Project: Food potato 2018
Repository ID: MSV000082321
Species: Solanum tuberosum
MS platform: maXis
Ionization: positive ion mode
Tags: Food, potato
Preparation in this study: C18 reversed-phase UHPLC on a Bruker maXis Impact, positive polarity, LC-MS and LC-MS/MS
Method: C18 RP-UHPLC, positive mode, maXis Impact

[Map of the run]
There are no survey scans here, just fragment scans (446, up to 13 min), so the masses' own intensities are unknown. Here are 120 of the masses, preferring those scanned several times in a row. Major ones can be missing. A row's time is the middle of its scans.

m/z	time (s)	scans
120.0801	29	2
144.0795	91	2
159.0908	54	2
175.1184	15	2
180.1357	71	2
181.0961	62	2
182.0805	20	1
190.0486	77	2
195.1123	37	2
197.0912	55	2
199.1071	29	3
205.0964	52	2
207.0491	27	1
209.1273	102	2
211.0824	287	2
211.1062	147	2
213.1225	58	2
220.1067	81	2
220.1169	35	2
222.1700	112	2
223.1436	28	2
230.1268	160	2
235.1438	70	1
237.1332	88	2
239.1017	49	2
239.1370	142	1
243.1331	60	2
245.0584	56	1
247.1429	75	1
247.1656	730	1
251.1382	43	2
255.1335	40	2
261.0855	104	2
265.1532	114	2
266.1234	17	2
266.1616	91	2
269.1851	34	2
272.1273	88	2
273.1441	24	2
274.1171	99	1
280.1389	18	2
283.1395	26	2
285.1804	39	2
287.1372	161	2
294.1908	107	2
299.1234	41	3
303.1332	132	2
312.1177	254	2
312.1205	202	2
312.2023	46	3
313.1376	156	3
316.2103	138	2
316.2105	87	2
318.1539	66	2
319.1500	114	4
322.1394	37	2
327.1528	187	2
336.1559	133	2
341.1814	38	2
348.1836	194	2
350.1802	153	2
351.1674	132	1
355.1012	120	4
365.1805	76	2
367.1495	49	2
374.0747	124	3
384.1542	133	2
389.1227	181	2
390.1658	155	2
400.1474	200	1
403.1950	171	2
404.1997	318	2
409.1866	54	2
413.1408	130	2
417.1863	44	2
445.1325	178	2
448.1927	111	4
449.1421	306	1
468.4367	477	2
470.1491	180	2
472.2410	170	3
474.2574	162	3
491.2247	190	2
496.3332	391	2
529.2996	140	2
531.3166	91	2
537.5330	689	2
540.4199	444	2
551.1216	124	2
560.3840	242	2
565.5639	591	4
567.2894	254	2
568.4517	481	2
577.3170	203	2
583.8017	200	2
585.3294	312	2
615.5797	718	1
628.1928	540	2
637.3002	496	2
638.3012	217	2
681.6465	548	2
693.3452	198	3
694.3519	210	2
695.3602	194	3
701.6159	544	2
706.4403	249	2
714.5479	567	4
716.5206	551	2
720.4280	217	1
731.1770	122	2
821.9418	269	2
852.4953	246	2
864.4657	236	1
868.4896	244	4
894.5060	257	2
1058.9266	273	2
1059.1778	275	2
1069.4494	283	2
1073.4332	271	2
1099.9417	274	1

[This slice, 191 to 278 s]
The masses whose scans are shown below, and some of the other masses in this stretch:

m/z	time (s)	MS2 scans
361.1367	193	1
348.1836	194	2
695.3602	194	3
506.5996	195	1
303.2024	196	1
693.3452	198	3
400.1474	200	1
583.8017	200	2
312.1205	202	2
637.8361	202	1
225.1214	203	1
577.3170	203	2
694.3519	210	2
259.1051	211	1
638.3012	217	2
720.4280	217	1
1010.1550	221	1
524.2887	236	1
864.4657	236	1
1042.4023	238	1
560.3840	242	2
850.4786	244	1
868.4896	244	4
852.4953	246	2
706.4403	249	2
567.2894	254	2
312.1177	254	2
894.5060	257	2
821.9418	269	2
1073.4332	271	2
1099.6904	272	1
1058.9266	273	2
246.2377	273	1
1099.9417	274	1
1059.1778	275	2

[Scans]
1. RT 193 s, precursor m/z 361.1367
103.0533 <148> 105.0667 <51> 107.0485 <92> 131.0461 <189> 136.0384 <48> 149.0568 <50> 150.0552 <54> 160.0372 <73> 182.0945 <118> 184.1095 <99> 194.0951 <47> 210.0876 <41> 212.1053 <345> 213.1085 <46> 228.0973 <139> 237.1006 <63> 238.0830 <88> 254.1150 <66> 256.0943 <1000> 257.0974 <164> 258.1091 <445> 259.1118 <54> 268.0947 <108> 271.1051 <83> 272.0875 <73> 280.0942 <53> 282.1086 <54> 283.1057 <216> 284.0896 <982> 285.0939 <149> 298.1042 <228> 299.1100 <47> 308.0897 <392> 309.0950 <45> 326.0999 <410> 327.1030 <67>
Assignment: Likely formula C18H20N2O6 ([M+H]+, ion C18H21N2O6+). This scan alone may not settle the call.
Peak formulas, by exact mass: m/z 326.0999 C18H16NO5+ (loss of H2O + NH3); m/z 308.0897 C18H14NO4+ (loss of 2 H2O + NH3); m/z 298.1042 C17H16NO4+ (loss of CH5NO2); m/z 284.0896 C16H14NO4+ (loss of C2H7NO2); m/z 283.1057 C16H15N2O3+ (loss of C2H6O3); m/z 282.1086 C17H16NO3+ (loss of CH5NO3); m/z 280.0942 C17H14NO3+; m/z 272.0875 C15H14NO4+ (loss of C3H7NO2); m/z 271.1051 C15H15N2O3+ (loss of C3H6O3); m/z 268.0947 C16H14NO3+ (loss of C2H7NO3); m/z 258.1091 C15H16NO3+; m/z 256.0943 C15H14NO3+; m/z 254.1150 C16H16NO2+; m/z 238.0830 C15H12NO2+; m/z 237.1006 C15H13N2O+; m/z 212.1053 C14H14NO+; m/z 194.0951 C14H12N+; m/z 184.1095 C13H14N+; m/z 182.0945 C13H12N+; m/z 160.0372 C9H6NO2+; m/z 150.0552 C8H8NO2+; m/z 136.0384 C7H6NO2+; m/z 107.0485 C7H7O+; m/z 105.0667 C3H9N2O2+; m/z 103.0533 C8H7+

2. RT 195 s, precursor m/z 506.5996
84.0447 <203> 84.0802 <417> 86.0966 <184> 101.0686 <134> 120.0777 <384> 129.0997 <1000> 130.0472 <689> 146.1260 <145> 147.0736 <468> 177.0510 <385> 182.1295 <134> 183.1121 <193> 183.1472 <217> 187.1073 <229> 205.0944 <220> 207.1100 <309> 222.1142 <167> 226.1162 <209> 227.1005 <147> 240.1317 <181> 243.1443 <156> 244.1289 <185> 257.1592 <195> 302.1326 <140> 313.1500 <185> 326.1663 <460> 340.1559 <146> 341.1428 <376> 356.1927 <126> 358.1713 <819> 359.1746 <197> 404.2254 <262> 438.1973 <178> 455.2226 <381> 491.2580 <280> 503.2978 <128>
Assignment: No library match. Formula: undetermined. Low-mass fragments fit 86.0966 C5H12N+, 84.0802 C5H10N+, 84.0447 C4H6NO+.

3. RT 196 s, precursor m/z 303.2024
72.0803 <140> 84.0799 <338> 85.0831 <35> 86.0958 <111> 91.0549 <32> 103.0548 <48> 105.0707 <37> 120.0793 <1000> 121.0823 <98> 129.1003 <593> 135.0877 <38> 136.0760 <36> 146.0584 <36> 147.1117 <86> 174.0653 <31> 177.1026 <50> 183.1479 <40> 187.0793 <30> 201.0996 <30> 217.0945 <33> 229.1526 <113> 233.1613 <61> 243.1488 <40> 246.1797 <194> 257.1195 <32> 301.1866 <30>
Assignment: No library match. Tentative formulas, best first: C13H27N4O4+ 0.10. Low-mass fragments fit 86.0958 C5H12N+, 84.0799 C5H10N+, 72.0803 C4H10N+.

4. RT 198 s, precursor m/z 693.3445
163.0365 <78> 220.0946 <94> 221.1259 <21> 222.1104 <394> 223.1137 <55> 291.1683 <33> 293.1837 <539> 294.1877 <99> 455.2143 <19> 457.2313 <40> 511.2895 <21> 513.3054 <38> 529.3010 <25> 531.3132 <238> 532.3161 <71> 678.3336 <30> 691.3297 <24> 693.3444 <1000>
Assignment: [M+H]+ of C37H48N4O9, probably O=C(C=Cc1ccc(O)c(O)c1)NCCCN(CCCCNCCCNC(=O)CCc1ccc(O)c(O)c1)C(=O)CCc1ccc(O)c(O)c1. Class: Phenols.
Ranked candidates for C37H48N4O9 [M+H]+: 0.74 O=C(C=Cc1ccc(O)c(O)c1)NCCCN(CCCCNCCCNC(=O)CCc1ccc(O)c(O)c1)C(=O)CCc1ccc(O)c(O)c1; 0.26 none of these
Peak formulas, by exact mass: m/z 693.3444 precursor; m/z 293.1837 C16H25N2O3+; m/z 291.1683 C16H23N2O3+; m/z 222.1104 C12H16NO3+; m/z 220.0946 C12H14NO3+

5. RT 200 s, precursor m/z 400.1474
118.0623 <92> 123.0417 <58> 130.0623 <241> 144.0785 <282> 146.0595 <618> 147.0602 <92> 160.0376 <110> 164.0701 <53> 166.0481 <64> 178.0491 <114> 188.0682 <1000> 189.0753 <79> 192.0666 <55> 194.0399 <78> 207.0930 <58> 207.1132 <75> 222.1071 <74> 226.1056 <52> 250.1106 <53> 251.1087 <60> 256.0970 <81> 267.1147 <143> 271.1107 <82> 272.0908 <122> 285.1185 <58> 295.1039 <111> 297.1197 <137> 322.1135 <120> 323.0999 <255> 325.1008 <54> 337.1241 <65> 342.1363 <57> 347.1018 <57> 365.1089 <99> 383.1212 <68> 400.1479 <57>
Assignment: Likely formula C20H21N3O6 ([M+H]+, ion C20H22N3O6+).
Peak formulas, by exact mass: m/z 400.1479 precursor; m/z 383.1212 C20H19N2O6+ (loss of NH3); m/z 365.1089 C20H17N2O5+ (loss of H2O + NH3); m/z 347.1018 C20H15N2O4+ (loss of 2 H2O + NH3); m/z 323.0999 C18H15N2O4+ (loss of C2H7NO2); m/z 297.1197 C17H17N2O3+; m/z 295.1039 C17H15N2O3+; m/z 272.0908 C15H14NO4+; m/z 256.0970 C15H14NO3+; m/z 226.1056 C11H16NO4+; m/z 207.1132 C11H15N2O2+; m/z 194.0399 C4H8N3O6+; m/z 189.0753 C8H13O5+; m/z 188.0682 C11H10NO2+; m/z 178.0491 C9H8NO3+; m/z 166.0481 C8H8NO3+; m/z 164.0701 C9H10NO2+; m/z 160.0376 C9H6NO2+; m/z 146.0595 C9H8NO+; m/z 144.0785 C10H10N+

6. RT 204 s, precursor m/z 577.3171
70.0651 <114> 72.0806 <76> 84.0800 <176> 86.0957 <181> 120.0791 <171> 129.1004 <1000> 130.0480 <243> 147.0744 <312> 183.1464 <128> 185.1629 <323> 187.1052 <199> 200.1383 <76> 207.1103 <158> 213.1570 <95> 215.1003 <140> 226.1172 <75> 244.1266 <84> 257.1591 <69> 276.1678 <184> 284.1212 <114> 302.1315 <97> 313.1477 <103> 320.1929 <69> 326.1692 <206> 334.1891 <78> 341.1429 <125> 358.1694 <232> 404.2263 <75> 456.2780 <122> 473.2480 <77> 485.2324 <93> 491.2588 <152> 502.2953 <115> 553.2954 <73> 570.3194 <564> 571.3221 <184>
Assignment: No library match. Formula: undetermined. Low-mass fragments fit 147.0744 C5H11N2O3+, 86.0957 C5H12N+, 84.0800 C5H10N+, 72.0806 C4H10N+, 70.0651 C4H8N+.

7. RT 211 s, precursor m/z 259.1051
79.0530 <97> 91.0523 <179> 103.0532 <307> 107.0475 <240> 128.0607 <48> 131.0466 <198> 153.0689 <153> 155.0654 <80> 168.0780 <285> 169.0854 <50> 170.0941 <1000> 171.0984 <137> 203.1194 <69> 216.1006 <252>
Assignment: Likely formula C14H14N2O3 ([M+H]+, ion C14H15N2O3+).
Ranked candidates for C14H14N2O3 [M+H]+: 0.09 NC(=O)c1cccn1C(Cc1ccccc1)C(=O)O (in silico); 0.08 NC(=O)c1ccn(C(Cc2ccccc2)C(=O)O)c1 (in silico); 0.83 none of these
Peak formulas, by exact mass: m/z 216.1006 C13H14NO2+ (loss of HNCO); m/z 170.0941 C12H12N+ (loss of C2H3NO3); m/z 168.0780 C12H10N+ (loss of C2H5NO3); m/z 153.0689 C12H9+; m/z 107.0475 C7H7O+; m/z 103.0532 C8H7+; m/z 91.0523 C7H7+; m/z 79.0530 C6H7+

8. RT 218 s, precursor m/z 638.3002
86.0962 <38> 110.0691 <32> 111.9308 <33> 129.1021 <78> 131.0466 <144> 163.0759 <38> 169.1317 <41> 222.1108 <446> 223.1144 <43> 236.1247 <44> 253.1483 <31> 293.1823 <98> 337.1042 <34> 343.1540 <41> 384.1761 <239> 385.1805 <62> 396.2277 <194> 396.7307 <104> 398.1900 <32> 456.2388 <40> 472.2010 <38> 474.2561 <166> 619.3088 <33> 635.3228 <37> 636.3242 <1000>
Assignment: Tentative composition C34H44N3O9+. Class: Phenols. This scan alone may not settle the call.
Peak formulas, by exact mass: m/z 293.1823 C16H25N2O3+; m/z 222.1108 C12H16NO3+; m/z 169.1317 C9H17N2O+; m/z 129.1021 C6H13N2O+

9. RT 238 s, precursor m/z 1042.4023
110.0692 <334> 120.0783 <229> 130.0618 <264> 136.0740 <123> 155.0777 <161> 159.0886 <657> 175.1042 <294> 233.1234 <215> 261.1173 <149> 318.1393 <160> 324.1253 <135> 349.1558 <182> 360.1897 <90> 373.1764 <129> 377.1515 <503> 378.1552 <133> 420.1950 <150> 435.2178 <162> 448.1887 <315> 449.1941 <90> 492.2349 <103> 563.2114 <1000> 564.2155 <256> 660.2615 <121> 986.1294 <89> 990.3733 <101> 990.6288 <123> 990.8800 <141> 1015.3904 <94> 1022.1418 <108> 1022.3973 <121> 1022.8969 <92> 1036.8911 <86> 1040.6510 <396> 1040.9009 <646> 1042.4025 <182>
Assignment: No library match. Formula: undetermined. Precursor loses HF to 1022.3973.

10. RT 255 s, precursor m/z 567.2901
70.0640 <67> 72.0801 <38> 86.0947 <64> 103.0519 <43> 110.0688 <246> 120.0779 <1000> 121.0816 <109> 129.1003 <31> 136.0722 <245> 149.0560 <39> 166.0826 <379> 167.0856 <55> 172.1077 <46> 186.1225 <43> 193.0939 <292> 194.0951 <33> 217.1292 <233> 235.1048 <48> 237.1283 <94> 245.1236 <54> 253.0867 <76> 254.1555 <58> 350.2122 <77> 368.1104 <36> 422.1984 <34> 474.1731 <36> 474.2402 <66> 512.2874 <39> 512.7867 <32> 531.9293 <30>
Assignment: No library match. Formula: undetermined. Low-mass fragments fit 86.0947 C5H12N+, 70.0640 C4H8N+.

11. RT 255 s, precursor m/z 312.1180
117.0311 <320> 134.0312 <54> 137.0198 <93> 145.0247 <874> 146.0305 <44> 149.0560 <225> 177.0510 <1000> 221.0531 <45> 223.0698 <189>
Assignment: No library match. Tentative formulas, best first: C13H18N3O6+ 0.58. The first would be C13H17N3O6 as [M+H]+. Assuming C13H18N3O6+: fragments: 223.0698 C10H11N2O4+, 221.0531 C10H9N2O4+, 177.0510 C5H9N2O5+, 149.0560 C4H9N2O4+, 145.0247 C4H5N2O4+, 137.0198 C2H5N2O5+.

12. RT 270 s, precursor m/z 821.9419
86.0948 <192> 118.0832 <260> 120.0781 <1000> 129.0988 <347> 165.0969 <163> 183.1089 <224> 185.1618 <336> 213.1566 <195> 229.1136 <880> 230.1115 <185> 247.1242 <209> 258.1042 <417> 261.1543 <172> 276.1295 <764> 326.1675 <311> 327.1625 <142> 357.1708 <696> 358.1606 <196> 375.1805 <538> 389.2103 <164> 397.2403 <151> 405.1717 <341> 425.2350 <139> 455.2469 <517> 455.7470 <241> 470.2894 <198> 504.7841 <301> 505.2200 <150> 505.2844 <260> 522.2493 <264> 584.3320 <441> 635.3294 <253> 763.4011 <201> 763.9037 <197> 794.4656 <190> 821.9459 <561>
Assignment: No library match. Formula: undetermined. Low-mass fragments fit 86.0948 C5H12N+.

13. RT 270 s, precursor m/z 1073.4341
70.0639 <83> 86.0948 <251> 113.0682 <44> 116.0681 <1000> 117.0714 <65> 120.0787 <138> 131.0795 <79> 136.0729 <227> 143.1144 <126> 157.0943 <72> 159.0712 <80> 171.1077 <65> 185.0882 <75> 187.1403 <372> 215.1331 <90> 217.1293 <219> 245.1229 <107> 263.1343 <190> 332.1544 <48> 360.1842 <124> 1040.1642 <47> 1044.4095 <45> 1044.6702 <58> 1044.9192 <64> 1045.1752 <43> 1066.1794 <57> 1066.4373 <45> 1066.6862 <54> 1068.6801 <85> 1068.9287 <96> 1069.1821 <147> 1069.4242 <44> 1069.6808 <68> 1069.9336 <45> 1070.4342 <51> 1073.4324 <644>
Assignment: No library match. Formula: undetermined. Low-mass fragments fit 131.0795 C5H11N2O2+, 86.0948 C5H12N+, 70.0639 C4H8N+.

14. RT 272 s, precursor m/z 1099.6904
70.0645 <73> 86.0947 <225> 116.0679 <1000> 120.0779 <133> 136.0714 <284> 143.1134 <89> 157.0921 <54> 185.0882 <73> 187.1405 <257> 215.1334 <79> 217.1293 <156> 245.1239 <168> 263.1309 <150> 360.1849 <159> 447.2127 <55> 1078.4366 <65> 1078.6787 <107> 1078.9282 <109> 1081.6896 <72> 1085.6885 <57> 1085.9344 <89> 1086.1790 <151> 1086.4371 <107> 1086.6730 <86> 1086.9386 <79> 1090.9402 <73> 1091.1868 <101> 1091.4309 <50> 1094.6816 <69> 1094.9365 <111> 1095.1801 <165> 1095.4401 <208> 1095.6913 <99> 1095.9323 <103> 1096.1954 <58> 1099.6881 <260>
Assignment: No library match. Formula: undetermined. Low-mass fragments fit 86.0947 C5H12N+, 70.0645 C4H8N+.

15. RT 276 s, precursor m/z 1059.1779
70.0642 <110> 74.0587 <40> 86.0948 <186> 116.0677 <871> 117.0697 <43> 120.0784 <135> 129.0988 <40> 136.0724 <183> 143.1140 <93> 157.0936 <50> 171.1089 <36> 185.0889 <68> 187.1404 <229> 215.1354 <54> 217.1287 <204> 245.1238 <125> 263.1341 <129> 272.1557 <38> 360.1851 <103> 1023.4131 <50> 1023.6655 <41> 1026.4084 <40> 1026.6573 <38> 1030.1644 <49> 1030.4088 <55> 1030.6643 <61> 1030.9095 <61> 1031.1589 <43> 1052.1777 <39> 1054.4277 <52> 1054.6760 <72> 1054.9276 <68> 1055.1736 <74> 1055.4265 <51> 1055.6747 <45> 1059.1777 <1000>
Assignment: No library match. Formula: undetermined. Low-mass fragments fit 86.0948 C5H12N+, 70.0642 C4H8N+.

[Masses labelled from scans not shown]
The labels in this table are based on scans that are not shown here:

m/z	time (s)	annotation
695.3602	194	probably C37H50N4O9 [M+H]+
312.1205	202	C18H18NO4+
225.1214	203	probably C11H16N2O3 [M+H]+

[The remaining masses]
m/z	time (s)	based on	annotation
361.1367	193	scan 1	probably C18H20N2O6 [M+H]+
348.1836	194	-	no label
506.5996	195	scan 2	no label
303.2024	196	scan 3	no label
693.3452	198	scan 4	likely O=C(C=Cc1ccc(O)c(O)c1)NCCCN(CCCCNCCCNC(=O)CCc1ccc(O)c(O)c1)C(=O)CCc1ccc(O)c(O)c1, C37H48N4O9 [M+H]+
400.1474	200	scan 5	probably C20H21N3O6 [M+H]+
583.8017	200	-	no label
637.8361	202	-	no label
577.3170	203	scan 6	no label
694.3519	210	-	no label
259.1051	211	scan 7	probably C14H14N2O3 [M+H]+
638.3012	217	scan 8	tentatively C34H44N3O9+
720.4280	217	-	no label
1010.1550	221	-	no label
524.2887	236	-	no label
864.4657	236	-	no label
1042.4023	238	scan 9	no label
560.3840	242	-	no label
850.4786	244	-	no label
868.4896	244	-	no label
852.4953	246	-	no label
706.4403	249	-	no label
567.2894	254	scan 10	no label
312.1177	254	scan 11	no label
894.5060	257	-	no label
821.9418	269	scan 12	no label
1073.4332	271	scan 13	no label
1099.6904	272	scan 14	no label
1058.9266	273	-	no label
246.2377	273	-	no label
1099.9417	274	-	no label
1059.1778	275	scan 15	no label